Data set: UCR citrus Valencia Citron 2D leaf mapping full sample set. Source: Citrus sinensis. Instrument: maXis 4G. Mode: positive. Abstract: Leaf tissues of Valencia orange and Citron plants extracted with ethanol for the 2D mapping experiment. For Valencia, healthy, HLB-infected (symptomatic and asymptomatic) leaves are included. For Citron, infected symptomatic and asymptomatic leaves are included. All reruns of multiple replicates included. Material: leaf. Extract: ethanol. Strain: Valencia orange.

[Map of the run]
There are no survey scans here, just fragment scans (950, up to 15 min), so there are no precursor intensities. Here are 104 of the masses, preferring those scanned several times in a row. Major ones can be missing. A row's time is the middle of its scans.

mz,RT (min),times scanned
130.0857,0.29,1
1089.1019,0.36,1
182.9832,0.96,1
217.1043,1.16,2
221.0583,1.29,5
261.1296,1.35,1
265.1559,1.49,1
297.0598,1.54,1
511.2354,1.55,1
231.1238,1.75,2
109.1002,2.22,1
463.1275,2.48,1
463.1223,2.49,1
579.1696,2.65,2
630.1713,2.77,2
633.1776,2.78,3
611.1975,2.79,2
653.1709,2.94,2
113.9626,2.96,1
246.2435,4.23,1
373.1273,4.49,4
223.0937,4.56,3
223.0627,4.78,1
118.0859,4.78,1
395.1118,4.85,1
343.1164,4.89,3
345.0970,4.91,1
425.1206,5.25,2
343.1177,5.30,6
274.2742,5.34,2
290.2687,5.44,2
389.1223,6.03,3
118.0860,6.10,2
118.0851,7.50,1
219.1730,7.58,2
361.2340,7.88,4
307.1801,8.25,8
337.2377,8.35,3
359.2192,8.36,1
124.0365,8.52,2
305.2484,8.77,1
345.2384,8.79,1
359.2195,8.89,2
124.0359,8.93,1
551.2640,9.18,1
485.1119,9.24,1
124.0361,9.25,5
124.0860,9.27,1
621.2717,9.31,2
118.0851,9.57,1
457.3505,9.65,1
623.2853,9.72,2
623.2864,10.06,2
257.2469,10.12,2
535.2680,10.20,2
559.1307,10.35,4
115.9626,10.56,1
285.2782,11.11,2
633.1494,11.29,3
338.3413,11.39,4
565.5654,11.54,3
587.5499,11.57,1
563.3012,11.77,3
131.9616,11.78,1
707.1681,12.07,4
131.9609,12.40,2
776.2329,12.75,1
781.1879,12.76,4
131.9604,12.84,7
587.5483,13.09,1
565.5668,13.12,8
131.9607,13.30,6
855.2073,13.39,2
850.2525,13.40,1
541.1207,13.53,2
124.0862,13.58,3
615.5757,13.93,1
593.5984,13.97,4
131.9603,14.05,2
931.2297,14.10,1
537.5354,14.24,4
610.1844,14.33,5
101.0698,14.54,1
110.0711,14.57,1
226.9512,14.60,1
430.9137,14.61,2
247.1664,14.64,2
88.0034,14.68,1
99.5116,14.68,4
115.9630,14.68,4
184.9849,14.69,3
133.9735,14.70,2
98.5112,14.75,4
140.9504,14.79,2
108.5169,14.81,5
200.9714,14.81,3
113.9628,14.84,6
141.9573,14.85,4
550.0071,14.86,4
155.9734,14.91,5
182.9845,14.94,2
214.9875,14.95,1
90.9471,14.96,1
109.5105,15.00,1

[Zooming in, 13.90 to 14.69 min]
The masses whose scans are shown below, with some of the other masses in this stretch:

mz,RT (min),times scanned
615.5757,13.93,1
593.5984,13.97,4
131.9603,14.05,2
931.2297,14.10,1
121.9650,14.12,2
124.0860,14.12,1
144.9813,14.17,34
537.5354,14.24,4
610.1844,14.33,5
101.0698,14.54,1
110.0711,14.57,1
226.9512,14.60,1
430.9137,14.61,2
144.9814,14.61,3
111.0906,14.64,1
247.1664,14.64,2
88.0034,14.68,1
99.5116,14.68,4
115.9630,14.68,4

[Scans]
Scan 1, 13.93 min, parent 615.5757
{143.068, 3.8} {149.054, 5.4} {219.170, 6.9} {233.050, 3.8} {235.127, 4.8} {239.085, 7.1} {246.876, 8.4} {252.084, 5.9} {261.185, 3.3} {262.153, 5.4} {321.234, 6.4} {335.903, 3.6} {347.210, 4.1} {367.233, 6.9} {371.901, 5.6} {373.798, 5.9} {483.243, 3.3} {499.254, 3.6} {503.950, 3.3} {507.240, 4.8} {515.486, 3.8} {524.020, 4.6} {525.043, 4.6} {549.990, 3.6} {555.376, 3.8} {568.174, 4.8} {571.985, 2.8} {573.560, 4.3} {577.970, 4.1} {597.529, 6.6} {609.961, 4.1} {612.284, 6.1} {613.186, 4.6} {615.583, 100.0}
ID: Ion formula probably C38H76N2NaO2+. This ion alone may not settle the call.

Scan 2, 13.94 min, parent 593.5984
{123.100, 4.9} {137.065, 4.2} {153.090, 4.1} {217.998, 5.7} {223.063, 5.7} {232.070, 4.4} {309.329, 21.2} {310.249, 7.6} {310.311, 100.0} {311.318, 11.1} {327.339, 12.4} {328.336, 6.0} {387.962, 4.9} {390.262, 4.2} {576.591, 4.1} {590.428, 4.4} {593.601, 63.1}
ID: Ion formula probably C38H77N2O2+.
Assigned peaks:
593.601 C38H77N2O2+ precursor
327.339 C20H43N2O+
310.311 C20H40NO+
153.090 C9H13O2+
Candidates for C38H76N2O2 [M+H]+, with the chance of each:
CCCCCCCCCCCCCCCCCC(=O)NCCNC(=O)CCCCCCCCCCCCCCCCC 44%
something else 56%

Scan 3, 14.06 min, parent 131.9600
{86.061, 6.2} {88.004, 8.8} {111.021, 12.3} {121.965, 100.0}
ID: Reads as inorganic or metal-containing ion.

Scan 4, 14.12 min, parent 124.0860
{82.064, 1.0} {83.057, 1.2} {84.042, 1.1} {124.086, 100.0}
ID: Composition C6H10N3+; not identified further. This scan alone may not settle the call.

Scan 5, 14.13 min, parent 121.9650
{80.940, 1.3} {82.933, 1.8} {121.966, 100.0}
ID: Reads as inorganic or metal-containing ion. This scan alone may not settle the call.

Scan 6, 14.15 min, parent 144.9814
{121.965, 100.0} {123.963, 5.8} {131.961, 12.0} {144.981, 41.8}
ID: Reads as inorganic or metal-containing ion.

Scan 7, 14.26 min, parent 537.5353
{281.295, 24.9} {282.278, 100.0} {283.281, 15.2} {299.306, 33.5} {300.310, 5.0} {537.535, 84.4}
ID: Tentatively N-[2-(hexadecanoylamino)ethyl]hexadecanamide, CCCCCCCCCCCCCCCC(=O)NCCNC(=O)CCCCCCCCCCCCCCC or a related isomer (C34H68N2O2, [M+H]+). Class: Fatty Acyls.
Assigned peaks:
537.535 C34H69N2O2+ precursor
299.306 C18H39N2O+
282.278 C18H36NO+
281.295 C18H37N2+

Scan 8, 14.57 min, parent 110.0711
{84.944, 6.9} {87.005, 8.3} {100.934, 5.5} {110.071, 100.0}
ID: C5H8N3+; most likely C5H7N3 as [M+H]+. No structure assigned.

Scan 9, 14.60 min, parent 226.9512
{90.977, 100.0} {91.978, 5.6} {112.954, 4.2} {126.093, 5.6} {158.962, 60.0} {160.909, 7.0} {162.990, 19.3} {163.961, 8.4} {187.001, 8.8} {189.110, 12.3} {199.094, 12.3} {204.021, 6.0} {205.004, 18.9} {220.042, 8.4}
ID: Reads as salt cluster ion.

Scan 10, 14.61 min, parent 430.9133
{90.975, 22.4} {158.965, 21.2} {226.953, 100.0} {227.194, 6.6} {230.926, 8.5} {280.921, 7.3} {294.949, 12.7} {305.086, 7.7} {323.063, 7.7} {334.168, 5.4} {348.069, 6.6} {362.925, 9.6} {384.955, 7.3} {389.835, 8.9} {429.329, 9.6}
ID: Reads as salt cluster ion.

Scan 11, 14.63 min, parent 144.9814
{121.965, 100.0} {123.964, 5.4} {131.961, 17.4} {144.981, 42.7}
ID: Reads as inorganic or metal-containing ion.

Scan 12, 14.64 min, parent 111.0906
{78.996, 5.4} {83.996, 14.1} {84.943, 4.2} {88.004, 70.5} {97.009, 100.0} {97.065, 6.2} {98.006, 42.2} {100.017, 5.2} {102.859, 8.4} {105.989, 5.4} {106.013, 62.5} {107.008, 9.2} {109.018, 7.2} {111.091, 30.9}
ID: Ion formula probably C6H11N2+. This scan alone may not settle the call. Much of the strong signal is not assigned to this ion.

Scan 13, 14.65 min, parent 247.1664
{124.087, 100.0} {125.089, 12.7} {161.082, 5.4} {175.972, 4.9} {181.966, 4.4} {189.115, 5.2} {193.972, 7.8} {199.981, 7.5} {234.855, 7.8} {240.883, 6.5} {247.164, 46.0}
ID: Composition C12H19N6+; not identified further. This scan alone may not settle the call.
Assigned peaks:
247.164 C12H19N6+ precursor
161.082 C8H9N4+ (loss of C4H10N2)
124.087 C6H10N3+

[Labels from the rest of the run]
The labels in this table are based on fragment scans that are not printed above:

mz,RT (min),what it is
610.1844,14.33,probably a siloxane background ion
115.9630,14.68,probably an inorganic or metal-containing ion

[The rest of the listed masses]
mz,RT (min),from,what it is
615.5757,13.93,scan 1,tentatively C38H76N2NaO2+
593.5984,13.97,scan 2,tentatively C38H77N2O2+
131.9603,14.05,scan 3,probably an inorganic or metal-containing ion
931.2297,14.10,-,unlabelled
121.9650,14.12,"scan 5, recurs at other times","probably an inorganic or metal-containing ion (perhaps background, or a peak's tail)"
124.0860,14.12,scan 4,probably C6H10N3+
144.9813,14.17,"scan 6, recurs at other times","probably an inorganic or metal-containing ion (perhaps background, or a peak's tail)"
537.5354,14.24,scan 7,"tentatively N-[2-(hexadecanoylamino)ethyl]hexadecanamide or an isomer, C34H68N2O2 [M+H]+, usually a lab contaminant"
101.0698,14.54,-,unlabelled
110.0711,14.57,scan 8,probably C5H7N3 [M+H]+
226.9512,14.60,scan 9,probably a salt cluster ion
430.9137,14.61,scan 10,probably a salt cluster ion
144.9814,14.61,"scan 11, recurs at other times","probably an inorganic or metal-containing ion (perhaps background, or a peak's tail)"
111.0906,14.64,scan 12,tentatively C6H11N2+ (the spectrum may be mixed)
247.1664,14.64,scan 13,probably C12H19N6+
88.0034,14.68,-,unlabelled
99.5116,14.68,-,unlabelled